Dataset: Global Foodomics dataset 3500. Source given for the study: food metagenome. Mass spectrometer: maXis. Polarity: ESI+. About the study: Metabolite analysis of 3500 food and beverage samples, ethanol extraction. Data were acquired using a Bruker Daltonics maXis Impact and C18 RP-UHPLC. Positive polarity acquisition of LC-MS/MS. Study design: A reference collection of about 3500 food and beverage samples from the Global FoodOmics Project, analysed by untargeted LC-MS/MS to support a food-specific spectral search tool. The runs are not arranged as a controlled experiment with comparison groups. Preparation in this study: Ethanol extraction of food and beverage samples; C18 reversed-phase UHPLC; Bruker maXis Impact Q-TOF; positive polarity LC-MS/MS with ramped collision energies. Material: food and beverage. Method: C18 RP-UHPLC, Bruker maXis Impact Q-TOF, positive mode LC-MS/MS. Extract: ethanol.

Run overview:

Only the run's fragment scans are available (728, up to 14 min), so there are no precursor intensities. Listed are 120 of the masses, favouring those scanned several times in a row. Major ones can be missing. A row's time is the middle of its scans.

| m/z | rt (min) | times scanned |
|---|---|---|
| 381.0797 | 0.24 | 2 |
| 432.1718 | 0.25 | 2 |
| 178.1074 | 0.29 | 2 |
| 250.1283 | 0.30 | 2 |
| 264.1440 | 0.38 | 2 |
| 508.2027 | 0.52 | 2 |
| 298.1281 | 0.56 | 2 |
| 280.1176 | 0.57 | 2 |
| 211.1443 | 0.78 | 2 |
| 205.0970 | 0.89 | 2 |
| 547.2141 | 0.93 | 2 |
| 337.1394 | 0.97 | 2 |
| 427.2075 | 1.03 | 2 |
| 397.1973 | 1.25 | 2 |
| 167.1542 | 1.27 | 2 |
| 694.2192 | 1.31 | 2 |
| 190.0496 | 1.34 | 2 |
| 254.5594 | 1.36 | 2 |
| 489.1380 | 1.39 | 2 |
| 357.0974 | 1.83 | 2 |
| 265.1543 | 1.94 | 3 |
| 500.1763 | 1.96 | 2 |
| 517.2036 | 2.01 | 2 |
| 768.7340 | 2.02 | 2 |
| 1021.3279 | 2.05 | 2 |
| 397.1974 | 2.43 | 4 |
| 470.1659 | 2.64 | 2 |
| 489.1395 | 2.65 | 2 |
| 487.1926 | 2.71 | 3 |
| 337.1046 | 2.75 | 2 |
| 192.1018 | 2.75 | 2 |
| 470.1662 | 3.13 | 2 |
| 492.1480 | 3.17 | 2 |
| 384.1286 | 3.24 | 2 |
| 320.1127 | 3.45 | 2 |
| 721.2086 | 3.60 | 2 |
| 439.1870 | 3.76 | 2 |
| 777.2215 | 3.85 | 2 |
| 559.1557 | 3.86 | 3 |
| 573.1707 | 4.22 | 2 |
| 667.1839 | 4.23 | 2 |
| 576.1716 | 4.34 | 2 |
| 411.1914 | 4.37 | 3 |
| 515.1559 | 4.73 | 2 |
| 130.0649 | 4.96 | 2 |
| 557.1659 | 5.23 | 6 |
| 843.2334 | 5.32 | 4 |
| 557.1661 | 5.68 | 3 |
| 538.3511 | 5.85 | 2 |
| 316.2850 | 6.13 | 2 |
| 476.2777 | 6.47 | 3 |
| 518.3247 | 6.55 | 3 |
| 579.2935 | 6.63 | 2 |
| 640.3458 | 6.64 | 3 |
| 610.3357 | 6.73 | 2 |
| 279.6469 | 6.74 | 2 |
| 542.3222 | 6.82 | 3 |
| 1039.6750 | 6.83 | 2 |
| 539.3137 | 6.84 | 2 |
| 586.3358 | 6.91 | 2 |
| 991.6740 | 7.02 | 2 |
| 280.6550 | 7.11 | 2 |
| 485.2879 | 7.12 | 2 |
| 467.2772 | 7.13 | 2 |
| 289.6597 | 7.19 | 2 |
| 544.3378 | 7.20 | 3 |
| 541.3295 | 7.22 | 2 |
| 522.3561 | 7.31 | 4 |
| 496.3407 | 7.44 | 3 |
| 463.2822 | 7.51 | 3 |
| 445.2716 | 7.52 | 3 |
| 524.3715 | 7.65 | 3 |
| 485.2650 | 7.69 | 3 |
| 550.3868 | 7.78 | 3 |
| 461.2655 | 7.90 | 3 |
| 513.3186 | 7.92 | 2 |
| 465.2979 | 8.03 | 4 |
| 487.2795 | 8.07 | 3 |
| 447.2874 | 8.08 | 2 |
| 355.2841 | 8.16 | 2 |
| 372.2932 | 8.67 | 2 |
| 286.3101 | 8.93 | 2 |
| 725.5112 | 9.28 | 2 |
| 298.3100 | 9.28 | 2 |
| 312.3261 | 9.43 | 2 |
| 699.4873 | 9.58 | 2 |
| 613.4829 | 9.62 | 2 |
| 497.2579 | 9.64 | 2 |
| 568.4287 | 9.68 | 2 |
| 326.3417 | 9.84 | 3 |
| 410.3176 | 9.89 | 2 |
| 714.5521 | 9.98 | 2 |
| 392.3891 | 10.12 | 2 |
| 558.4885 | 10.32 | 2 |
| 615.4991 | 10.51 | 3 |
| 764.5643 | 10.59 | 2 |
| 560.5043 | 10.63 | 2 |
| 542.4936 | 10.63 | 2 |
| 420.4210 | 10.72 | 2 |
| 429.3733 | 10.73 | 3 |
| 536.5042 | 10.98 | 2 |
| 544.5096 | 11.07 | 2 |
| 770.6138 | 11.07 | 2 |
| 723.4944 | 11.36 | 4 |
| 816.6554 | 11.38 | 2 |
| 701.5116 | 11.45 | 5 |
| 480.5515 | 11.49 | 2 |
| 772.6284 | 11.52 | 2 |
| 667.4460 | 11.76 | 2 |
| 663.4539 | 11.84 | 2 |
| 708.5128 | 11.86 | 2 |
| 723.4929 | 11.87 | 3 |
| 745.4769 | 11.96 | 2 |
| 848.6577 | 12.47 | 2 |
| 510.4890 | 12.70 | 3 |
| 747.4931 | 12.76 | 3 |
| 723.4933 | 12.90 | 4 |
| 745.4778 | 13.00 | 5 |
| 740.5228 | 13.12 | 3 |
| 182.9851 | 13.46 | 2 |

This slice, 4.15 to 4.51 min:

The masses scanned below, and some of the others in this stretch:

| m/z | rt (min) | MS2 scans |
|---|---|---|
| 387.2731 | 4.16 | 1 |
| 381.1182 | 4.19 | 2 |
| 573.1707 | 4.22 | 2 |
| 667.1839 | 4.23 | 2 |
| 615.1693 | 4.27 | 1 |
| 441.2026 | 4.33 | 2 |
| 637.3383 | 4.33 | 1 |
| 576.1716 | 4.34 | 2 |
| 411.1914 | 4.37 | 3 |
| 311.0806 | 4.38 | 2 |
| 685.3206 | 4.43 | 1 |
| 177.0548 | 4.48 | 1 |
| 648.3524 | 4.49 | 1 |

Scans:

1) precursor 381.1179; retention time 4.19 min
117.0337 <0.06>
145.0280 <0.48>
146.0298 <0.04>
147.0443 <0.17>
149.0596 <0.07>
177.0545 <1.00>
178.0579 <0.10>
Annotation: Composition C18H21O9+; not identified further. Estimated probability 0.96.
Peak formulas, by exact mass: 117.0337: C8H5O+; 145.0280: C9H5O2+; 147.0443: C9H7O2+; 149.0596: C9H9O2+; 177.0545: C10H9O3+

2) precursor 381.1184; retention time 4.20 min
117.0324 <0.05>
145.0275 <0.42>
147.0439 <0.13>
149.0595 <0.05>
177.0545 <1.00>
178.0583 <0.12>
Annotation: Composition C18H21O9+; not identified further. Estimated probability 0.96. Likely class: Cinnamic acids and derivatives.
Peak formulas, by exact mass: 145.0275: C9H5O2+; 147.0439: C9H7O2+; 149.0595: C9H9O2+; 177.0545: C10H9O3+

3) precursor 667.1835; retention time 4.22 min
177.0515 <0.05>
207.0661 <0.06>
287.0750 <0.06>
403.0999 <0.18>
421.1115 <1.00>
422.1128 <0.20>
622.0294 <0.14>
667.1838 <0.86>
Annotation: Likely formula C28H36O17 ([M+Na]+, ion C28H36NaO17+). Estimated probability 0.98. Likely class: Carboxylic acids and derivatives.
Peak formulas, by exact mass: 177.0515: C8H10NaO3+; 207.0661: C11H11O4+; 403.0999: C18H20NaO9+; 667.1838: C28H36NaO17+ precursor
Possible structures for C28H36O17 [M+Na]+ (probability): COc1cc(C=CC(=O)OC2C(O)C(CO)OC2(COC(C)=O)OC2OC(COC(C)=O)C(O)C(OC(C)=O)C2O)ccc1O (in silico), p=0.05; COc1cc(C=CC(=O)OC2C(O)C(CO)OC2(COC(C)=O)OC2OC(COC(C)=O)C(O)C(O)C2OC(C)=O)ccc1O, p=0.05; not listed, p=0.90

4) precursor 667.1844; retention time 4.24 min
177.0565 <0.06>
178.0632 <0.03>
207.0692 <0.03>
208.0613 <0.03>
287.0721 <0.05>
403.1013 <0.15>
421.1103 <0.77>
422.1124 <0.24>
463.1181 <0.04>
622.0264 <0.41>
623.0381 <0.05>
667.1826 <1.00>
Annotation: Likely formula C28H36O17 ([M+Na]+, ion C28H36NaO17+). Estimated probability 0.98.
Peak formulas, by exact mass: 421.1103: C18H22NaO10+; 667.1826: C28H36NaO17+ precursor
Possible structures for C28H36O17 [M+Na]+ (probability): COc1cc(C=CC(=O)OC2C(O)C(CO)OC2(COC(C)=O)OC2OC(COC(C)=O)C(O)C(OC(C)=O)C2O)ccc1O (in silico), p=0.05; COc1cc(C=CC(=O)OC2C(O)C(CO)OC2(COC(C)=O)OC2OC(COC(C)=O)C(O)C(O)C2OC(C)=O)ccc1O, p=0.05; not listed, p=0.90

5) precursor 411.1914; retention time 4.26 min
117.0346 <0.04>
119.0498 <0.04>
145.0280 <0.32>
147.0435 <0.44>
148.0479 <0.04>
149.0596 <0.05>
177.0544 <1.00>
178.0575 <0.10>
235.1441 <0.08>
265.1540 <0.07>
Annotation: Likely COc1cc(C=CC(=O)NCCCCNC(=O)C=Cc2ccc(O)cc2)ccc1O (C23H26N2O5, [M+H]+). Estimated probability 0.72. Likely class: Cinnamic acids and derivatives.
Peak formulas, by exact mass: 119.0498: C8H7O+ (*C=Cc1ccc(O)cc1); 145.0280: C9H5O2+; 147.0435: C9H7O2+ coumaroyl acylium; 149.0596: C9H9O2+; 177.0544: C10H9O3+ feruloyl acylium; 235.1441: C13H19N2O2+ (*NCCCCNC(=O)C=Cc1ccc(O)cc1); 265.1540: C14H21N2O3+
Possible structures for C23H26N2O5 [M+H]+ (probability): COc1cc(C=CC(=O)NCCCCNC(=O)C=Cc2ccc(O)cc2)ccc1O, p=0.72; Coumaroyl feruloylputrescine, COc1cc(C=CC(=O)N(CCCCN)C(=O)C=Cc2ccc(O)cc2)ccc1O, p=0.04; not listed, p=0.24

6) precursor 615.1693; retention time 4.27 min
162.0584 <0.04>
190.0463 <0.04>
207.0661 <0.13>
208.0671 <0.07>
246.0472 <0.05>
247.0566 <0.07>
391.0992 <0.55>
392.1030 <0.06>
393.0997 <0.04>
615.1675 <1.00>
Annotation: Likely Disinapoyl Hexoside, COc1cc(C=CC(=O)OC2OC(CO)C(O)C(O)C2OC(=O)C=Cc2cc(OC)c(O)c(OC)c2)cc(OC)c1O or a close isomer (C28H32O14, [M+Na]+). Estimated probability 0.85. Likely class: Cinnamic acids and derivatives.
Peak formulas, by exact mass: 207.0661: C11H11O4+; 247.0566: C11H12NaO5+; 391.0992: C17H20NaO9+; 393.0997: C13H22NaO12+; 615.1675: C28H32NaO14+ precursor
Possible structures for C28H32O14 [M+Na]+ (probability): Disinapoyl Hexoside, COc1cc(C=CC(=O)OC2OC(CO)C(O)C(O)C2OC(=O)C=Cc2cc(OC)c(O)c(OC)c2)cc(OC)c1O, p=0.27; COc1cc(C=CC(=O)OC2OC(CO)C(O)C(OC(=O)C=Cc3cc(OC)c(O)c(OC)c3)C2O)cc(OC)c1O, p=0.08; COc1cc(C=CC(=O)OCC2OC(OC(=O)C=Cc3cc(OC)c(O)c(OC)c3)C(O)C(O)C2O)cc(OC)c1O, p=0.07; not listed, p=0.58

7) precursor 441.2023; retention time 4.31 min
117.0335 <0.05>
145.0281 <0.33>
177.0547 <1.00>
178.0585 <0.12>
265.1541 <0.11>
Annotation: [M+H]+ of Diferuloyl putrescine (C24H28N2O6); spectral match. COc1cc(C=CC(=O)NCCCCNC(=O)C=Cc2ccc(O)c(OC)c2)ccc1O.
Peak formulas, by exact mass: 117.0335: C8H5O+; 145.0281: C9H5O2+; 177.0547: C10H9O3+ feruloyl acylium; 265.1541: C14H21N2O3+ (*NCCCCNC(=O)C=Cc1ccc(O)c(OC)c1)

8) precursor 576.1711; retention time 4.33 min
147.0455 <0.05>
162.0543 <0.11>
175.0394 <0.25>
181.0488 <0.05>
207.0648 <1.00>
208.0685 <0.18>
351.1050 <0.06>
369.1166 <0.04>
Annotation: Likely formula C27H29NO13 ([M+H]+, ion C27H30NO13+). Estimated probability 0.88.
Peak formulas, by exact mass: 162.0543: C9H8NO2+; 175.0394: C10H7O3+; 181.0488: C9H9O4+; 207.0648: C11H11O4+; 369.1166: C17H21O9+

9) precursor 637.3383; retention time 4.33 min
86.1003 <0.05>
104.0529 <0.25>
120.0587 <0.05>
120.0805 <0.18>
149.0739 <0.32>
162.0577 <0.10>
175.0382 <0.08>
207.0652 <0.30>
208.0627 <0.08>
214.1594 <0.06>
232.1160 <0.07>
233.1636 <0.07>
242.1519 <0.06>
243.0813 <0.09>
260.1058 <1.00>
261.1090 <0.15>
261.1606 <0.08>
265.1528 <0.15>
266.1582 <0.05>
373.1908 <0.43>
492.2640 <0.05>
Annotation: Likely formula C30H48N6O7S ([M+H]+, ion C30H49N6O7S+). Estimated probability 0.97. Likely class: Carboxylic acids and derivatives.
Peak formulas, by exact mass: 104.0529: C4H10NS+; 120.0587: C3H10N3S+; 120.0805: C8H10N+; 149.0739: C5H13N2OS+; 162.0577: C6H12NO2S+; 175.0382: C10H7O3+; 214.1594: C15H20N+; 232.1160: C14H18NS+; 243.0813: C18H11O+; 261.1606: C15H21N2O2+; 373.1908: C16H29N4O4S+; 492.2640: C24H38N5O4S+
Possible structures for C30H48N6O7S [M+H]+ (probability): CSCCC(N)C(=O)NC(CCC(N)=O)C(=O)NC(CC(C)C)C(=O)NC(Cc1ccccc1)C(=O)NC(C(=O)O)C(C)C (in silico), p=0.09; CCC(C)C(NC(=O)C(CCC(N)=O)NC(=O)C(N)CCSC)C(=O)NC(Cc1ccccc1)C(=O)NC(C(=O)O)C(C)C (in silico), p=0.08; not listed, p=0.83

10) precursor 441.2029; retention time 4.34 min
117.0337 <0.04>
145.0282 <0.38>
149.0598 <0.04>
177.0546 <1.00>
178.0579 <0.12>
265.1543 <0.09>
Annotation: [M+H]+, C24H28N2O6, COc1cc(C=CC(=O)NCCCCNC(=O)C=Cc2ccc(O)c(OC)c2)ccc1O, Diferuloyl putrescine [level 2] Isomers are not excluded.
Peak formulas, by exact mass: 117.0337: C8H5O+; 145.0282: C9H5O2+; 149.0598: C9H9O2+ (*C=Cc1ccc(O)c(OC)c1); 177.0546: C10H9O3+ feruloyl acylium; 265.1543: C14H21N2O3+ (*NCCCCNC(=O)C=Cc1ccc(O)c(OC)c1)

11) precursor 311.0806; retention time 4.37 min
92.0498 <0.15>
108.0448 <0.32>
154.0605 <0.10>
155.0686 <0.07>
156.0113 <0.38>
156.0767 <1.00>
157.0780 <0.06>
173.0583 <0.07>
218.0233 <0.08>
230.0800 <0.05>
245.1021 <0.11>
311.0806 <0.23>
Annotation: Likely Sulfadimethoxine, COc1cc(NS(=O)(=O)c2ccc(N)cc2)nc(OC)n1 (C12H14N4O4S, [M+H]+). Estimated probability 0.79.
Peak formulas, by exact mass: 92.0498: C6H6N+ (*c1ccc(N)cc1); 108.0448: C6H6NO+; 154.0605: C6H8N3O2+ (*Nc1cc(OC)nc(OC)n1); 156.0113: C6H6NO2S+ (*S(=O)(=O)c1ccc(N)cc1); 156.0767: C6H10N3O2+ (*Nc1cc(OC)nc(OC)n1); 218.0233: C6H8N3O4S+ (*S(=O)(=O)Nc1cc(OC)nc(OC)n1); 245.1021: C12H13N4O2+ loss of H2O2S; 311.0806: C12H15N4O4S+ precursor
Possible structures for C12H14N4O4S [M+H]+ (probability): Sulfadimethoxine, COc1cc(NS(=O)(=O)c2ccc(N)cc2)nc(OC)n1, p=0.79; sulphamoprine, COc1cc(OC)nc(NS(=O)(=O)c2ccc(N)cc2)n1, p=0.09; Sulfadoxine, COc1ncnc(NS(=O)(=O)c2ccc(N)cc2)c1OC, p=0.05; not listed, p=0.07

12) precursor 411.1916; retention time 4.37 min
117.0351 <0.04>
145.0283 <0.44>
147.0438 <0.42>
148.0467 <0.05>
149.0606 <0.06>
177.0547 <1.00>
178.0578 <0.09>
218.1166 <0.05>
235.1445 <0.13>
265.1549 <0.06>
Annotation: Likely COc1cc(C=CC(=O)NCCCCNC(=O)C=Cc2ccc(O)cc2)ccc1O (C23H26N2O5, [M+H]+). Estimated probability 0.73. Likely class: Cinnamic acids and derivatives.
Peak formulas, by exact mass: 145.0283: C9H5O2+; 147.0438: C9H7O2+ coumaroyl acylium; 149.0606: C9H9O2+; 177.0547: C10H9O3+ feruloyl acylium; 218.1166: C13H16NO2+ (*CCCCNC(=O)C=Cc1ccc(O)cc1); 235.1445: C13H19N2O2+ (*NCCCCNC(=O)C=Cc1ccc(O)cc1); 265.1549: C14H21N2O3+
Possible structures for C23H26N2O5 [M+H]+ (probability): COc1cc(C=CC(=O)NCCCCNC(=O)C=Cc2ccc(O)cc2)ccc1O, p=0.73; Coumaroyl feruloylputrescine, COc1cc(C=CC(=O)N(CCCCN)C(=O)C=Cc2ccc(O)cc2)ccc1O, p=0.04; not listed, p=0.23

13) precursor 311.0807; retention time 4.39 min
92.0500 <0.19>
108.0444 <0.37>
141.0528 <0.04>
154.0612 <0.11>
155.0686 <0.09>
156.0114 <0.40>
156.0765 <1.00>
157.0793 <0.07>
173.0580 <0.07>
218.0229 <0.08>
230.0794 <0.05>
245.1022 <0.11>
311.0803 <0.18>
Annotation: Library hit: Sulfadimethoxine; C12H14N4O4S; [M+H]+; COc1cc(NS(=O)(=O)c2ccc(N)cc2)nc(OC)n1. Alternative with the same formula: Sulfadoxine (COc1ncnc(NS(=O)(=O)c2ccc(N)cc2)c1OC). Belongs to Benzenoids > Benzene and substituted derivatives.
Peak formulas, by exact mass: 92.0500: C6H6N+; 108.0444: C6H6NO+; 154.0612: C6H8N3O2+; 156.0114: C6H6NO2S+; 156.0765: C6H10N3O2+; 218.0229: C6H8N3O4S+ loss of C6H7N; 245.1022: C12H13N4O2+ loss of H2O2S; 311.0803: C12H15N4O4S+ precursor

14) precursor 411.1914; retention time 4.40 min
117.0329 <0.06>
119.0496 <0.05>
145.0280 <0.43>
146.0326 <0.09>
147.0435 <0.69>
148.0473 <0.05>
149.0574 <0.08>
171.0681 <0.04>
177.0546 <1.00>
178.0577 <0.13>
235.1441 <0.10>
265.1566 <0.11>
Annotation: Likely COc1cc(C=CC(=O)NCCCCNC(=O)C=Cc2ccc(O)cc2)ccc1O (C23H26N2O5, [M+H]+). Estimated probability 0.72. Likely class: Cinnamic acids and derivatives.
Peak formulas, by exact mass: 117.0329: C8H5O+; 119.0496: C8H7O+ (*C=Cc1ccc(O)cc1); 145.0280: C9H5O2+; 147.0435: C9H7O2+ coumaroyl acylium; 177.0546: C10H9O3+ feruloyl acylium; 235.1441: C13H19N2O2+ (*NCCCCNC(=O)C=Cc1ccc(O)cc1)
Possible structures for C23H26N2O5 [M+H]+ (probability): COc1cc(C=CC(=O)NCCCCNC(=O)C=Cc2ccc(O)cc2)ccc1O, p=0.72; Coumaroyl feruloylputrescine, COc1cc(C=CC(=O)N(CCCCN)C(=O)C=Cc2ccc(O)cc2)ccc1O, p=0.04; not listed, p=0.24

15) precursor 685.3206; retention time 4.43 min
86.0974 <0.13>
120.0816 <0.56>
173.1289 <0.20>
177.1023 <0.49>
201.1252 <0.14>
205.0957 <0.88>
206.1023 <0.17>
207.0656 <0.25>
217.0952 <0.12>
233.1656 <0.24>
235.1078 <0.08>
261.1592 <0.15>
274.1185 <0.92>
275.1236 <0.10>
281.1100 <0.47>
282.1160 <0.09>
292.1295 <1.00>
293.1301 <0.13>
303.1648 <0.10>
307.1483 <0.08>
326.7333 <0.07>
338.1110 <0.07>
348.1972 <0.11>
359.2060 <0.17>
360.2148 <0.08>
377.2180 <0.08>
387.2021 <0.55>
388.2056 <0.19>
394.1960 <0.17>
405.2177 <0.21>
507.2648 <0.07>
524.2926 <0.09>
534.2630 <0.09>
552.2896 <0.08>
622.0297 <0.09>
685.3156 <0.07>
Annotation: Likely formula C33H44N6O10 ([M+H]+, ion C33H45N6O10+). Estimated probability 0.93. Likely class: Peptidomimetics.
Peak formulas, by exact mass: 86.0974: C5H12N+; 120.0816: C8H10N+; 173.1289: C8H17N2O2+; 177.1023: C10H13N2O+; 201.1252: C12H15N3+•; 205.0957: C9H11N5O+•; 206.1023: C8H16NO5+; 233.1656: C14H21N2O+; 235.1078: C12H15N2O3+; 261.1592: C15H21N2O2+; 274.1185: C14H16N3O3+; 281.1100: C8H17N4O7+; 292.1295: C14H18N3O4+; 303.1648: C12H23N4O5+; 348.1972: C23H26NO2+; 507.2648: C21H39N4O10+; 552.2896: C27H42N3O9+; 685.3156: C33H45N6O10+ precursor
Possible structures for C33H44N6O10 [M+H]+ (probability): CC(C)CC(NC(=O)C(CO)NC(=O)C(Cc1ccccc1)NC(=O)CN)C(=O)NC(Cc1ccccc1)C(=O)NC(CC(=O)O)C(=O)O (in silico), p=0.14; not listed, p=0.86

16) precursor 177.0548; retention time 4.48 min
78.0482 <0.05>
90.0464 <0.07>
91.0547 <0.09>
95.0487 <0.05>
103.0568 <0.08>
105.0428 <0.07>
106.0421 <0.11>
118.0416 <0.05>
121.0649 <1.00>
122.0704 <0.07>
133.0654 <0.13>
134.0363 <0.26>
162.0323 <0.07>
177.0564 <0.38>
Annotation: [M+H]+, C10H8O3, COc1ccc2ccc(=O)oc2c1, herniarin [level 2].
Peak formulas, by exact mass: 91.0547: C7H7+ loss of C3H2O3; 95.0487: C6H7O+ loss of C4H2O2; 106.0421: C7H6O+•; 121.0649: C8H9O+ loss of C2O2; 133.0654: C9H9O+ loss of CO2; 134.0363: C8H6O2+•; 177.0564: C10H9O3+ precursor

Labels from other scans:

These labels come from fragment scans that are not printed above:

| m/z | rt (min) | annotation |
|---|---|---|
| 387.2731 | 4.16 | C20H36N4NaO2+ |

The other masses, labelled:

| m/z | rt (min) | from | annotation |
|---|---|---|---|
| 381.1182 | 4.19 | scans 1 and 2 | C18H21O9+ |
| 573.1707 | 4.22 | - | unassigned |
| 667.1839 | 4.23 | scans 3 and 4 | probably C28H36O17 [M+Na]+ |
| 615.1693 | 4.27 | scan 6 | likely Disinapoyl Hexoside or an isomer, C28H32O14 [M+Na]+ |
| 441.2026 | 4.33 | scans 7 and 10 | putatively Diferuloyl putrescine, C24H28N2O6 [M+H]+ |
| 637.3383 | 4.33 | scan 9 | probably C30H48N6O7S [M+H]+ |
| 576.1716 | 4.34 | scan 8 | probably C27H29NO13 [M+H]+ |
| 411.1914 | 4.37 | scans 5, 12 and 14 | likely COc1cc(C=CC(=O)NCCCCNC(=O)C=Cc2ccc(O)cc2)ccc1O, C23H26N2O5 [M+H]+ |
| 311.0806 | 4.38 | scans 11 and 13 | likely Sulfadimethoxine, C12H14N4O4S [M+H]+, often an added standard |
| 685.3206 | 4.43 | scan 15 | probably C33H44N6O10 [M+H]+ |
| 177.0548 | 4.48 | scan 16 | putatively herniarin, C10H8O3 [M+H]+ |
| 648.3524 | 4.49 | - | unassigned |